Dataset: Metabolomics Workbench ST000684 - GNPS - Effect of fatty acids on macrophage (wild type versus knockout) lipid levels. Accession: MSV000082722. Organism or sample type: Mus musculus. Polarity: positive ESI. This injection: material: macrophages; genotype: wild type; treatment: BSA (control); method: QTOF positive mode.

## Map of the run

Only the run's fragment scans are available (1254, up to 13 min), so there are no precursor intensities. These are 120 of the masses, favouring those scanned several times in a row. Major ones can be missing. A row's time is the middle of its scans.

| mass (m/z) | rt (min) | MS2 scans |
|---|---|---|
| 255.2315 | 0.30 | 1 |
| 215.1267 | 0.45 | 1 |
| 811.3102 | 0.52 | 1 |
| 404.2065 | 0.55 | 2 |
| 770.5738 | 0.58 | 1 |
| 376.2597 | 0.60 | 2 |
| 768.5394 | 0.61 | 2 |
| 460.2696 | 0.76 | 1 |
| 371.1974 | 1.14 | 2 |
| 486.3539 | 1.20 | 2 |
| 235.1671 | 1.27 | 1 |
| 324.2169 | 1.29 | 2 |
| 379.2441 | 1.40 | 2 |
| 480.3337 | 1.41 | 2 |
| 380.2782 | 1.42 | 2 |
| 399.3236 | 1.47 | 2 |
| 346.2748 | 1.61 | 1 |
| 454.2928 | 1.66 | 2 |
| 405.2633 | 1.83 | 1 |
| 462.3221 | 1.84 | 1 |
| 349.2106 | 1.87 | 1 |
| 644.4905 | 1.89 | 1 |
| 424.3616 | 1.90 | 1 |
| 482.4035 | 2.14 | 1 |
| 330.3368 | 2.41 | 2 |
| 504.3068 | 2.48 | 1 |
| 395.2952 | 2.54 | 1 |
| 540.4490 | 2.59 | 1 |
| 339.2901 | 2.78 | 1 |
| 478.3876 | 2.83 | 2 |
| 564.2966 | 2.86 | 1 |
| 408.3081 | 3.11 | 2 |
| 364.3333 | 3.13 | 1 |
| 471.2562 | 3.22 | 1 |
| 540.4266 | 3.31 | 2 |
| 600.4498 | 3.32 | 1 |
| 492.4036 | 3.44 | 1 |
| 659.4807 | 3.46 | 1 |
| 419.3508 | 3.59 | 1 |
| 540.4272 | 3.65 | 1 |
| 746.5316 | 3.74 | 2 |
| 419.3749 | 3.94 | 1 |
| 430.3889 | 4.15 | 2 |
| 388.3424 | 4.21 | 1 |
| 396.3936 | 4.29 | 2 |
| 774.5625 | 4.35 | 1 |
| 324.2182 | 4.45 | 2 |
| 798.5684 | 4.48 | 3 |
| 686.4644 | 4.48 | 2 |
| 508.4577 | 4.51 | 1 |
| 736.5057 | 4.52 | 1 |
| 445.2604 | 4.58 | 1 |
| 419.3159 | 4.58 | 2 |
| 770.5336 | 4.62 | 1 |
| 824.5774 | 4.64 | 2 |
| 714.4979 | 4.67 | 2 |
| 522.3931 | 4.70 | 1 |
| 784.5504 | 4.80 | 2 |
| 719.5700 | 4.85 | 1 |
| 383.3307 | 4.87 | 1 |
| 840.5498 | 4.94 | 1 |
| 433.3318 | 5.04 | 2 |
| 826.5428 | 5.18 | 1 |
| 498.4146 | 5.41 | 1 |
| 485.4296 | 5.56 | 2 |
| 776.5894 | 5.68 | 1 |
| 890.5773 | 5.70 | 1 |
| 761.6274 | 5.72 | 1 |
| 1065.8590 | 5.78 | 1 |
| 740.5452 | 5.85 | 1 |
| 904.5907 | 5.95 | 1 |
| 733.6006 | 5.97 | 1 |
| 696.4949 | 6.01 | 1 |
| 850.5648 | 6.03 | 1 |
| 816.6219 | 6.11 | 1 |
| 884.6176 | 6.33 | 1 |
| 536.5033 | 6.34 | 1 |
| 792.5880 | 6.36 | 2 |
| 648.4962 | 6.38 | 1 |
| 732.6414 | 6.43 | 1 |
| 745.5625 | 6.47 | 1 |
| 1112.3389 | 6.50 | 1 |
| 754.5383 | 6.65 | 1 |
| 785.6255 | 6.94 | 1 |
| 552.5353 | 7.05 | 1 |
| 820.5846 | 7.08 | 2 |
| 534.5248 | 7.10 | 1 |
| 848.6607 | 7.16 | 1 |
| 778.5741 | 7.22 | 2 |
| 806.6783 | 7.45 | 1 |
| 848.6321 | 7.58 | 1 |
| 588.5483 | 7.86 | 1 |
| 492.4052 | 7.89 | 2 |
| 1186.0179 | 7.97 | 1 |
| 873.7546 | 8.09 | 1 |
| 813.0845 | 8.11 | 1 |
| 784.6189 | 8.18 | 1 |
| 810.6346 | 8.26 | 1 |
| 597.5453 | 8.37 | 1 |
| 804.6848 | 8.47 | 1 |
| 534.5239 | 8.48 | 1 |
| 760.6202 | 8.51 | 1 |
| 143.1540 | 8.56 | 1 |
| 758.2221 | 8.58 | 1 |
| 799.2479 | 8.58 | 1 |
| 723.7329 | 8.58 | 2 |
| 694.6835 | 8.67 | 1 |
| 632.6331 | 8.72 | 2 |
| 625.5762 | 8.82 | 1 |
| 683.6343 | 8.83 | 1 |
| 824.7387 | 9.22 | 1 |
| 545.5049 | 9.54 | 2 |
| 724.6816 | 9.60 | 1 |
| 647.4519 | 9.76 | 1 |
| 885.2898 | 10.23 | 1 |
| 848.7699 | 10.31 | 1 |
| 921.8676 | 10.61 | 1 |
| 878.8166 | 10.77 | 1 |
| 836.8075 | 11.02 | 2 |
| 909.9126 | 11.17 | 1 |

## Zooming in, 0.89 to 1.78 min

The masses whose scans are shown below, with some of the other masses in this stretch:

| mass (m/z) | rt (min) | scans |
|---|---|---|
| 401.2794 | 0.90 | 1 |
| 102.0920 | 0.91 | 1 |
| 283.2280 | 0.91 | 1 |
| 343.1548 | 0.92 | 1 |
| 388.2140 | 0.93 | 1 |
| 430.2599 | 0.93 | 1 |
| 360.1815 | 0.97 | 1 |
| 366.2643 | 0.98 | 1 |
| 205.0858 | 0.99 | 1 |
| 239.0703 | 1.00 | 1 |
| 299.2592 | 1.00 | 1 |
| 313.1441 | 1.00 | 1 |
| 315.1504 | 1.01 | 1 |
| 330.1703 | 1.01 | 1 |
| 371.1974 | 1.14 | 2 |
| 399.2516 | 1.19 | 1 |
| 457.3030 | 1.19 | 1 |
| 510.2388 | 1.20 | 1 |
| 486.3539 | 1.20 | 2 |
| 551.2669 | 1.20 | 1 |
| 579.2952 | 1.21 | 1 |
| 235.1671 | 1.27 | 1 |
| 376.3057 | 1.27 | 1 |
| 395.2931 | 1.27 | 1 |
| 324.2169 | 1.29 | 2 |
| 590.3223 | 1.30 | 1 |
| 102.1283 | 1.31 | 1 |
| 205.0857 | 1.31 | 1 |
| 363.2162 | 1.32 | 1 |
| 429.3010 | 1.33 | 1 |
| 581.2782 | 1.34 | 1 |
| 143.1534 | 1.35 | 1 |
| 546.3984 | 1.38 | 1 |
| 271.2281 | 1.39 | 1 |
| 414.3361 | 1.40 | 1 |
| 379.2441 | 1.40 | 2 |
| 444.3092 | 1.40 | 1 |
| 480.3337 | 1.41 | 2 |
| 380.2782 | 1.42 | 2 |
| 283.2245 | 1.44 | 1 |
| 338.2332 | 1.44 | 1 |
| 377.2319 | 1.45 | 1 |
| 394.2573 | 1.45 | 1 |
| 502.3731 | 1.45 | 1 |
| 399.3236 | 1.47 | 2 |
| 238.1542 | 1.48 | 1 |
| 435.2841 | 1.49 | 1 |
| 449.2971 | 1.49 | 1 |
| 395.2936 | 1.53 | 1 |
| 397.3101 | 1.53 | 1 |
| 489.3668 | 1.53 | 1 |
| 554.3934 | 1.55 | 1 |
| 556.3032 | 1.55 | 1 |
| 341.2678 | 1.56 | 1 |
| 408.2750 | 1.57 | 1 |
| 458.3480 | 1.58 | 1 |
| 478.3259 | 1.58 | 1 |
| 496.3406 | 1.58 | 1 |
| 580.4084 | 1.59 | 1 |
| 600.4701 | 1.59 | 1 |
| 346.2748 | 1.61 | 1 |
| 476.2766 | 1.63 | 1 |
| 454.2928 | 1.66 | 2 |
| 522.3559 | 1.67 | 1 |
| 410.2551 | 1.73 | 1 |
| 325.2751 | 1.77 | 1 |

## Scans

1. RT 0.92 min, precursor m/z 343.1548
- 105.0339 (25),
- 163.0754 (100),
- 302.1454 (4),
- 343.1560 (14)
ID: Tentatively Di(propylene glycol) dibenzoate, CC(COCC(C)OC(=O)c1ccccc1)OC(=O)c1ccccc1 (C20H22O5, [M+H]+). Estimated probability 0.69. Likely class: Benzene and substituted derivatives.
Candidates for C20H22O5 [M+H]+, with the chance of each: Di(propylene glycol) dibenzoate, CC(COCC(C)OC(=O)c1ccccc1)OC(=O)c1ccccc1 0.69 | 2-(2-benzoyloxypropoxy)propyl benzoate, CC(COC(=O)c1ccccc1)OCC(C)OC(=O)c1ccccc1 0.09 | 3-(3-benzoyloxypropoxy)propyl benzoate, O=C(OCCCOCCCOC(=O)c1ccccc1)c1ccccc1 0.08 | 2-(1-benzoyloxypropan-2-yloxy)propyl benzoate, CC(COC(=O)c1ccccc1)OC(C)COC(=O)c1ccccc1 0.08 | something else 0.06
Peak assignments: m/z 343.1560 C20H23O5+ precursor | m/z 163.0754 C10H11O2+ (loss of C10H12O3) | m/z 105.0339 C7H5O+

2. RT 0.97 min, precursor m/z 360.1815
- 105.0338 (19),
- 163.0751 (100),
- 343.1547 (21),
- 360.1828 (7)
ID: Comes out with scan 1, and together they fit one molecule, C20H22O5, as [M+H]+ there and [M+NH4]+ here. Tentatively Di(propylene glycol) dibenzoate, CC(COCC(C)OC(=O)c1ccccc1)OC(=O)c1ccccc1 or a related isomer (C20H22O5, [M+NH4]+). Estimated probability 0.58.
Candidates for C20H22O5 [M+NH4]+, with the chance of each: Di(propylene glycol) dibenzoate, CC(COCC(C)OC(=O)c1ccccc1)OC(=O)c1ccccc1 0.40 | 3-(3-benzoyloxypropoxy)propyl benzoate, O=C(OCCCOCCCOC(=O)c1ccccc1)c1ccccc1 0.08 | 2-(2-benzoyloxypropoxy)propyl benzoate, CC(COC(=O)c1ccccc1)OCC(C)OC(=O)c1ccccc1 0.04 | 2-(1-benzoyloxypropan-2-yloxy)propyl benzoate, CC(COC(=O)c1ccccc1)OC(C)COC(=O)c1ccccc1 0.03 | something else 0.45
Peak assignments: m/z 360.1828 C20H26NO5+ precursor | m/z 343.1547 C20H23O5+ (loss of NH3) | m/z 163.0751 C10H11O2+ (loss of C10H15NO3) | m/z 105.0338 C7H5O+

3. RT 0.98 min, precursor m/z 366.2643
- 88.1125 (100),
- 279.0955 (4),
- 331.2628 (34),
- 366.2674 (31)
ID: Ion formula probably C21H36NO4+. This scan alone may not settle the call. Estimated probability 0.83.
Peak assignments: m/z 366.2674 C21H36NO4+ precursor | m/z 88.1125 C5H14N+

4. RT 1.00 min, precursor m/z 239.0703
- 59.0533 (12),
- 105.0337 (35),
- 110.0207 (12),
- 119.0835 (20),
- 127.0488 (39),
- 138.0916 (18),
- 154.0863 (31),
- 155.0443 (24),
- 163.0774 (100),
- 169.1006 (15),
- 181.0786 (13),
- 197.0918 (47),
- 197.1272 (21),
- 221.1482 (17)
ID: Ion formula probably C15H11O3+. This spectrum alone may not be enough to confirm it.

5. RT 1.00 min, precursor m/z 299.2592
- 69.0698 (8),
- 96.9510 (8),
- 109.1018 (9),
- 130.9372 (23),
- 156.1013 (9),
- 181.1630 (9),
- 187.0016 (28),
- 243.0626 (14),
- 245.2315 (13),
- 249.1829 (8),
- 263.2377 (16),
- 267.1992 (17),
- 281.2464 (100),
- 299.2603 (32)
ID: C18H35O3+; most likely C18H34O3 as [M+H]+. No structure assigned. This scan alone may not settle the call. Estimated probability 0.87.
Candidates for C18H34O3 [M+H]+, with the chance of each: FA 18:1+1O, CCCCCCCCC1OC1CCCCCCCC(=O)O 0.25 | 4-Oxooctadecanoic acid, CCCCCCCCCCCCCCC(=O)CCC(=O)O 0.05 | 12-Oxooctadecanoic acid, CCCCCCC(=O)CCCCCCCCCCC(=O)O 0.03 | 10-Oxooctadecanoic acid, CCCCCCCCC(=O)CCCCCCCCC(=O)O 0.03 | something else 0.64
Peak assignments: m/z 299.2603 C18H35O3+ precursor | m/z 281.2464 C18H33O2+ (loss of H2O) | m/z 263.2377 C18H31O+ (loss of 2 H2O) | m/z 109.1018 C8H13+ (loss of C10H22O3) | m/z 69.0698 C5H9+

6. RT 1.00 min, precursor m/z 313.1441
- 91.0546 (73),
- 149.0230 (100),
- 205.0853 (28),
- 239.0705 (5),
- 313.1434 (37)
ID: Likely Benzyl butyl phthalate, CCCCOC(=O)c1ccccc1C(=O)OCc1ccccc1 or a close isomer (C19H20O4, [M+H]+). Estimated probability 0.81. Likely class: Benzene and substituted derivatives.
Candidates for C19H20O4 [M+H]+, with the chance of each: Benzyl butyl phthalate, CCCCOC(=O)c1ccccc1C(=O)OCc1ccccc1 0.45 | something else 0.55
Peak assignments: m/z 313.1434 C19H21O4+ precursor | m/z 239.0705 C15H11O3+ (loss of C4H10O) | m/z 205.0853 C12H13O3+ (loss of C7H8O) | m/z 149.0230 C8H5O3+ (loss of C11H16O) | m/z 91.0546 C7H7+

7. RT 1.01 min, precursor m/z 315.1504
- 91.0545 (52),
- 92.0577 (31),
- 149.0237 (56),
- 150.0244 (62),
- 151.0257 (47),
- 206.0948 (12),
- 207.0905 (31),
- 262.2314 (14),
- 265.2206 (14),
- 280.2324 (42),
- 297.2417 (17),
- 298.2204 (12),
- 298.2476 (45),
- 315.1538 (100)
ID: Ion formula probably C19H21O4+. What was isolated is the M+2 isotope of that ion.

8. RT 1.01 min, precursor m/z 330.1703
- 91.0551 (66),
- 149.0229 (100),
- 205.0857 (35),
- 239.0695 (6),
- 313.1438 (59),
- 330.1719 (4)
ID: Comes out with scan 6, and the two masses fit one molecule, C19H20O4, as [M+H]+ there and [M+NH4]+ here. Benzyl butyl phthalate, CCCCOC(=O)c1ccccc1C(=O)OCc1ccccc1 or a close isomer (C19H20O4, [M+NH4]+). Estimated probability 0.99.
Peak assignments: m/z 330.1719 C19H24NO4+ precursor | m/z 313.1438 C19H21O4+ (loss of NH3) | m/z 205.0857 C12H13O3+ (loss of C7H11NO) | m/z 149.0229 C8H5O3+ (loss of C11H19NO) | m/z 91.0551 C7H7+

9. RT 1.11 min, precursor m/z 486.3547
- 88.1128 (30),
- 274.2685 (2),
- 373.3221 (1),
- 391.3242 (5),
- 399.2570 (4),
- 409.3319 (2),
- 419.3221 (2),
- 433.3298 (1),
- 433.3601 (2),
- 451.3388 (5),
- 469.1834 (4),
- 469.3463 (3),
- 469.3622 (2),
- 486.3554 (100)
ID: Ion formula probably C24H53ClNO6+. This spectrum alone may not be enough to confirm it. Estimated probability 0.53.
Peak assignments: m/z 486.3554 C24H53ClNO6+ precursor | m/z 373.3221 C23H46ClO+

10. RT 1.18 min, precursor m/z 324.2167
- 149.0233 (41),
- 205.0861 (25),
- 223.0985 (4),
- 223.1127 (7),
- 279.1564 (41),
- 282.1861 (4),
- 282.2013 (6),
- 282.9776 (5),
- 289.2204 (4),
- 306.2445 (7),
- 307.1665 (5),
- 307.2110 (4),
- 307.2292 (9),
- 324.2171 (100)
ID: Ion formula probably C18H30NO4+. This scan alone may not settle the call.

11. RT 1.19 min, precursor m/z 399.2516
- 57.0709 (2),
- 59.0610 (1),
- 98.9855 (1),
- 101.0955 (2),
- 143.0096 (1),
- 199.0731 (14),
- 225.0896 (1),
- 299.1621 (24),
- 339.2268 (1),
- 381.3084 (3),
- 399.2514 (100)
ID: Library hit: Tri(butoxyethyl)phosphate; C18H39O7P; [M+H]+; CCCCOCCOP(=O)(OCCOCCCC)OCCOCCCC. The isomer CCCCOC(C)OP(=O)(OC(C)OCCCC)OC(C)OCCCC fits about as well.
Peak assignments: m/z 399.2514 C18H40O7P+ precursor | m/z 299.1621 C12H28O6P+ (loss of C6H12O) | m/z 225.0896 C8H18O5P+ (loss of C10H22O2) | m/z 199.0731 C6H16O5P+ | m/z 143.0096 C2H8O5P+ | m/z 101.0955 C6H13O+ | m/z 57.0709 C4H9+

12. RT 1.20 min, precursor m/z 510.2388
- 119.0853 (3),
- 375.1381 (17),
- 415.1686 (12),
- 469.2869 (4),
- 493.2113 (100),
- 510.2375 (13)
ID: Mass differences fit NH3 to 493.2113. Candidate ion formulas, none certain: C31H32N3O4+, score 0.49; C18H40NO15+, score 0.36. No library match.

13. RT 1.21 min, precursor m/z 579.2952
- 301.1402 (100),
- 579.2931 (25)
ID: Ion formula probably C32H44NaO8+. This scan alone may not settle the call. Estimated probability 0.87.
Peak assignments: m/z 579.2931 C32H44NaO8+ precursor | m/z 301.1402 C16H22NaO4+

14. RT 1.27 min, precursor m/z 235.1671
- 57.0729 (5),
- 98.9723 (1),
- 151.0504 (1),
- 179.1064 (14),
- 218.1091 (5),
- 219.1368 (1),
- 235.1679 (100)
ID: Tentatively 3,5-Ditert-butyl-4-hydroxybenzaldehyde, CC(C)(C)c1cc(C=O)cc(C(C)(C)C)c1O or a related isomer (C15H22O2, [M+H]+). Estimated probability 0.55.
Candidates for C15H22O2 [M+H]+, with the chance of each: 3,5-Ditert-butyl-4-hydroxybenzaldehyde, CC(C)(C)c1cc(C=O)cc(C(C)(C)C)c1O 0.43 | 3,5-Di-tert-butylsalicylaldehyde, CC(C)(C)c1cc(C=O)c(O)c(C(C)(C)C)c1 0.06 | something else 0.51
Peak assignments: m/z 235.1679 C15H23O2+ precursor | m/z 219.1368 C14H19O2+ (loss of CH4) | m/z 179.1064 C11H15O2+ (loss of C4H8)

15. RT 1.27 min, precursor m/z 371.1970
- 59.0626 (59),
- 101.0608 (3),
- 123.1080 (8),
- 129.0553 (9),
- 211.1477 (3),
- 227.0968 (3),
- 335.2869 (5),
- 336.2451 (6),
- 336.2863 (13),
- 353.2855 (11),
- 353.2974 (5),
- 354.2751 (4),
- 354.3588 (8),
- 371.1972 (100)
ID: Fragments with one fitting formula: 129.0553 C6H9O3+, 101.0608 C5H9O2+. No confident formula. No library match.

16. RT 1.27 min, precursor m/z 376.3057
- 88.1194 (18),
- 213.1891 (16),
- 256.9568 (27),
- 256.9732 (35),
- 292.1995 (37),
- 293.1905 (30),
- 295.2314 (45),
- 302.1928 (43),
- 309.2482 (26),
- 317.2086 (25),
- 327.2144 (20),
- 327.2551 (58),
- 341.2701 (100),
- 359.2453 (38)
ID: Mass differences fit H2O + NH3 to 341.2701. No confident formula. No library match.

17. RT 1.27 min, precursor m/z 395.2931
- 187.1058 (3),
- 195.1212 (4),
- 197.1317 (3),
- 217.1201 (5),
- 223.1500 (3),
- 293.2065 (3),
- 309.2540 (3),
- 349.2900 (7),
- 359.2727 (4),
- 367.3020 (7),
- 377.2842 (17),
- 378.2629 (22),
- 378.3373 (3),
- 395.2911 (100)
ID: Mass differences fit H2O to 377.2842, 2 H2O to 359.2727. No confident formula. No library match.

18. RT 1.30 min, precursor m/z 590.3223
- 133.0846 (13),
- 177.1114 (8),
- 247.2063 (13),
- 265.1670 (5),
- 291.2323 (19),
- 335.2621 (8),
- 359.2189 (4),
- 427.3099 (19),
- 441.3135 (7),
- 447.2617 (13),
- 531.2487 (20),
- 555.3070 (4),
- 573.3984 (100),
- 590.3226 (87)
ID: Ion formula probably C30H50NNaO7P+. This scan alone may not settle the call.

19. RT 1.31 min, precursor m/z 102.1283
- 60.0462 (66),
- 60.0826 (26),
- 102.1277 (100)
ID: Ion formula probably C6H16N+.

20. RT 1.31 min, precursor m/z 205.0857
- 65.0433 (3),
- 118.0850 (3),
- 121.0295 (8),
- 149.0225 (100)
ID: Likely Monobutyl phthalate, CCCCOC(=O)c1ccccc1C(=O)O or a close isomer (C12H14O4, [M+H-H2O]+). Estimated probability 0.81. Likely class: Benzene and substituted derivatives.
Candidates for C12H14O4 [M+H-H2O]+, with the chance of each: Monobutyl phthalate, CCCCOC(=O)c1ccccc1C(=O)O 0.39 | something else 0.61
Peak assignments: m/z 149.0225 C8H5O3+ (loss of C4H8)

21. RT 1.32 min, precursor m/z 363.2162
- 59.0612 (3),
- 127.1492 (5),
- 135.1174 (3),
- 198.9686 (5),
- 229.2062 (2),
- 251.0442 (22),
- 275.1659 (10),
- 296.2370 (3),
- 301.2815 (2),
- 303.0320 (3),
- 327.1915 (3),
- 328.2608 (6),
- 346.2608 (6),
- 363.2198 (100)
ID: Fragments with one fitting formula: 135.1174 C10H15+, 127.1492 C9H19+, 59.0612 C2H7N2+. No confident formula. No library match.

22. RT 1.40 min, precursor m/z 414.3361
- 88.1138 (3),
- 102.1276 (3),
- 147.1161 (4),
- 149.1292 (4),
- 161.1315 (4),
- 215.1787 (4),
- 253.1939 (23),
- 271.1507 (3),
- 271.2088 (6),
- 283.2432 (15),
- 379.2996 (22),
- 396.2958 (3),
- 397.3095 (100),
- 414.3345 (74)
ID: Composition C27H44NO2+; not identified further. Estimated probability 0.97.
Peak assignments: m/z 414.3345 C27H44NO2+ precursor | m/z 397.3095 C27H41O2+ (loss of NH3) | m/z 379.2996 C27H39O+ (loss of H2O + NH3) | m/z 283.2432 C21H31+ (loss of C6H13NO2) | m/z 253.1939 C19H25+ (loss of C8H19NO2) | m/z 215.1787 C16H23+ (loss of C11H21NO2) | m/z 161.1315 C12H17+

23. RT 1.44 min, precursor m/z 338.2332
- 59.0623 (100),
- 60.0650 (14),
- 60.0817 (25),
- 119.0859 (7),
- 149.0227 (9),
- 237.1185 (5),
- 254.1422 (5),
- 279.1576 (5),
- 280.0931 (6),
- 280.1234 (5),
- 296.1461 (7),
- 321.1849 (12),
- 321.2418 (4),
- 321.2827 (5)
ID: Fragments with one fitting formula: 119.0859 C9H11+, 60.0817 C3H10N+. No confident formula. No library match.

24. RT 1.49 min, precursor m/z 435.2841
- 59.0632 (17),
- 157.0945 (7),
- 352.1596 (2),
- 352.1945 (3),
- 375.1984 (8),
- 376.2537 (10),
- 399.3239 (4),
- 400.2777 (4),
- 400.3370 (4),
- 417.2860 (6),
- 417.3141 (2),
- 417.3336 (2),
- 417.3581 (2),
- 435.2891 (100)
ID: Ion formula probably C27H40NaO3+. Another ion of the same compound would help confirm this.

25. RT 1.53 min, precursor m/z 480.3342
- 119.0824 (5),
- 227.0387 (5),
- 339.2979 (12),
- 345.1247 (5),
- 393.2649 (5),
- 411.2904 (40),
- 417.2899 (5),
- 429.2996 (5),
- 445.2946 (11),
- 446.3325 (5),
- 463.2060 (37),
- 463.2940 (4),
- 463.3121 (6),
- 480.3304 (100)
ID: Mass differences fit H2O + NH3 to 445.2946. No confident formula. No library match.

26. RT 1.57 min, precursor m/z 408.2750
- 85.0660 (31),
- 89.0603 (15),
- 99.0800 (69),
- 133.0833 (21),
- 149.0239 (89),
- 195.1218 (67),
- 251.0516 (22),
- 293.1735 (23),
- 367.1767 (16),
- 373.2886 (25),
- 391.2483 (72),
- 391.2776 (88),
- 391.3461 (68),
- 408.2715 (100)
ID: Ion formula probably C23H38NO5+. Estimated probability 0.70.
Peak assignments: m/z 408.2715 C23H38NO5+ precursor | m/z 391.2483 C23H35O5+ (loss of NH3) | m/z 293.1735 C17H25O4+ (loss of C6H13NO) | m/z 195.1218 C8H19O5+ | m/z 149.0239 C8H5O3+ | m/z 99.0800 C6H11O+

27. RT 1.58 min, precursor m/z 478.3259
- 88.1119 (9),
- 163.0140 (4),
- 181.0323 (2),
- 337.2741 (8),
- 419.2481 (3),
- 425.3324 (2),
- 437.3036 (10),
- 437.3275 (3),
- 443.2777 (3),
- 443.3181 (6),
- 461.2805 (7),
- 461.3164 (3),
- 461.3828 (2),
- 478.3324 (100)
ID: Ion formula probably C24H49NO6P+. Another ion of the same compound would help confirm this.

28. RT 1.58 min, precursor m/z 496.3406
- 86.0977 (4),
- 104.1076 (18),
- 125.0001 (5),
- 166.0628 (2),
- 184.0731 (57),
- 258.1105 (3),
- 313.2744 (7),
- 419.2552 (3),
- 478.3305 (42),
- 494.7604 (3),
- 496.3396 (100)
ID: [M+H]+ of LPC 16:0, C24H50NO7P (rule-based lipid annotation). Branching and the place of the chain on the backbone are not determined.
Peak assignments: m/z 496.3396 C24H51NO7P+ precursor | m/z 478.3305 C24H49NO6P+ (loss of H2O) | m/z 419.2552 C21H40O6P+ | m/z 313.2744 C19H37O3+ (loss of C5H14NO4P) | m/z 184.0731 C5H15NO4P+ | m/z 125.0001 C2H6O4P+ | m/z 104.1076 C5H14NO+

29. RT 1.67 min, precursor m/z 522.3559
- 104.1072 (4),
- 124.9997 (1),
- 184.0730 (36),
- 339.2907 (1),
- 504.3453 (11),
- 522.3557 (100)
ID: [M+H]+ of LPC 18:1, C26H52NO7P (rule-based lipid annotation). Double-bond position and branching are not determined.
Peak assignments: m/z 522.3557 C26H53NO7P+ precursor | m/z 504.3453 C26H51NO6P+ (loss of H2O) | m/z 184.0730 C5H15NO4P+ | m/z 104.1072 C5H14NO+

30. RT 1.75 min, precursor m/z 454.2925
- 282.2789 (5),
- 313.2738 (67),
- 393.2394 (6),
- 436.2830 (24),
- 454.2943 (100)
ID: LPE 16:0, C21H44NO7P, [M+H]+; lysophosphatidylethanolamine by its class-specific fragments.
Peak assignments: m/z 454.2943 C21H45NO7P+ precursor | m/z 436.2830 C21H43NO6P+ (loss of H2O) | m/z 393.2394 C19H38O6P+ (loss of C2H7NO) | m/z 313.2738 C19H37O3+ (loss of C2H8NO4P) | m/z 282.2789 C18H36NO+ (loss of C3H9O6P)

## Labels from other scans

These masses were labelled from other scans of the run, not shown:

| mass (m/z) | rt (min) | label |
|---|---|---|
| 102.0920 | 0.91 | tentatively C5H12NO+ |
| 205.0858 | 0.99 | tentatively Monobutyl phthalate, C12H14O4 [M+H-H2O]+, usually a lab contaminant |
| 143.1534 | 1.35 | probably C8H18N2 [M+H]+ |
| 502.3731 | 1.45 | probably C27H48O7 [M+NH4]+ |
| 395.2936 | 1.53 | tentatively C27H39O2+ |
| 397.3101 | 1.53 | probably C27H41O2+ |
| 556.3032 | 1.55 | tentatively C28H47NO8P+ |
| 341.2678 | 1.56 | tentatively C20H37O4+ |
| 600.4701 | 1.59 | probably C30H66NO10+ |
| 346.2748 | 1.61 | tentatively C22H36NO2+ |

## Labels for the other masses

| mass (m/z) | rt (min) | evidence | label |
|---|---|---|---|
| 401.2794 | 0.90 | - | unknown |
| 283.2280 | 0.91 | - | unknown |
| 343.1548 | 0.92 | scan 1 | tentatively Di(propylene glycol) dibenzoate, C20H22O5 [M+H]+, usually a lab contaminant |
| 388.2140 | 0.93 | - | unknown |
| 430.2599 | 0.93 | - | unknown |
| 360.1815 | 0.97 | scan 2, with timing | probably [M+NH4]+ of the molecule that gives 343.1548 (tentatively Di(propylene glycol) dibenzoate), usually a lab contaminant |
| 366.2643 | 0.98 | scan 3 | tentatively C21H36NO4+ |
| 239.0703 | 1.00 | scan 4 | tentatively C15H11O3+ |
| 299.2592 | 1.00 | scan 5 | probably C18H34O3 [M+H]+ |
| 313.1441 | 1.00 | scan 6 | likely Benzyl butyl phthalate or an isomer, C19H20O4 [M+H]+, usually a lab contaminant |
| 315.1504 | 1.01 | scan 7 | perhaps an isotope peak of C19H21O4+ |
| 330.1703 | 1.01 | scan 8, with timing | probably [M+NH4]+ of the molecule that gives 313.1441 (likely Benzyl butyl phthalate or an isomer), usually a lab contaminant |
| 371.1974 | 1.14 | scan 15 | unknown |
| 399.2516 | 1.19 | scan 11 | putatively Tri(butoxyethyl)phosphate or an isomer, C18H39O7P [M+H]+, usually a lab contaminant |
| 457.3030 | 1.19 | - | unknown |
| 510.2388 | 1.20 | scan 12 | unknown |
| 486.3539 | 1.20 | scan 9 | tentatively C24H53ClNO6+ |
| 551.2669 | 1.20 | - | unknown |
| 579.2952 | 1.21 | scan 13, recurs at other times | tentatively C32H44NaO8+ (perhaps background, or a peak's tail) |
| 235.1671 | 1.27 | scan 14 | tentatively 3,5-Ditert-butyl-4-hydroxybenzaldehyde or an isomer, C15H22O2 [M+H]+, usually a lab contaminant |
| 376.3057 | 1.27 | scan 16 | unknown |
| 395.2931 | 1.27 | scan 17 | unknown |
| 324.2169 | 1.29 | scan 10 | tentatively C18H30NO4+ |
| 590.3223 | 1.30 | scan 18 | tentatively C30H50NNaO7P+ |
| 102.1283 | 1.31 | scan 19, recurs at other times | tentatively C6H16N+ (perhaps background, or a peak's tail) |
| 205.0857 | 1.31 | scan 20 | likely Monobutyl phthalate or an isomer, C12H14O4 [M+H-H2O]+, usually a lab contaminant |
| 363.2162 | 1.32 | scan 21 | unknown |
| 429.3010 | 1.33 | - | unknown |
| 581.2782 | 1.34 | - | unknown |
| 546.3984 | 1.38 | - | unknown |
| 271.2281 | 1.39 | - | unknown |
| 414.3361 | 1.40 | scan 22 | C27H44NO2+ |
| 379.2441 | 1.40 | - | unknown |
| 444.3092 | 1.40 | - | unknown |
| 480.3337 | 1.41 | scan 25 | unknown |
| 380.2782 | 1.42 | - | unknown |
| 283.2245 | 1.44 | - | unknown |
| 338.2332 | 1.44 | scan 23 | unknown |
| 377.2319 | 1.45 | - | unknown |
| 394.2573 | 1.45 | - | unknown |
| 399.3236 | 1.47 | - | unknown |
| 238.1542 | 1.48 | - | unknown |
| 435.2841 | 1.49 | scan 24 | tentatively C27H40NaO3+ |
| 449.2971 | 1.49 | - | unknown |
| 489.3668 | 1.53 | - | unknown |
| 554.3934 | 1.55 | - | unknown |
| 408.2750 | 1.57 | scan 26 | tentatively C23H38NO5+ |
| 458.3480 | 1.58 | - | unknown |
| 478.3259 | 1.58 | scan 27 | tentatively C24H49NO6P+ |
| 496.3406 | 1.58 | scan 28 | LPC 16:0, C24H50NO7P [M+H]+ |
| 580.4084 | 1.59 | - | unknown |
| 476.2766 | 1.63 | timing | probably [M+Na]+ of the molecule that gives 454.2928 (LPE 16:0) |
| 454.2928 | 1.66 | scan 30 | LPE 16:0, C21H44NO7P [M+H]+ |
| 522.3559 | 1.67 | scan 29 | LPC 18:1, C26H52NO7P [M+H]+ |
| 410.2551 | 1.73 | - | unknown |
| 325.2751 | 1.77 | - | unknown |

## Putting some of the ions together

- At 0.92 min, 2 masses probably come from one molecule, tentatively Di(propylene glycol) dibenzoate (C20H22O5), usually a lab contaminant: 343.1548 [M+H]+ and 360.1815 [M+NH4]+.
- At 1.00 min, 2 masses probably come from one molecule, likely Benzyl butyl phthalate or an isomer (C19H20O4), usually a lab contaminant: 313.1441 [M+H]+ and 330.1703 [M+NH4]+.
- At 1.66 min, 2 masses probably come from one molecule, LPE 16:0 (C21H44NO7P): 454.2928 [M+H]+ and 476.2766 [M+Na]+.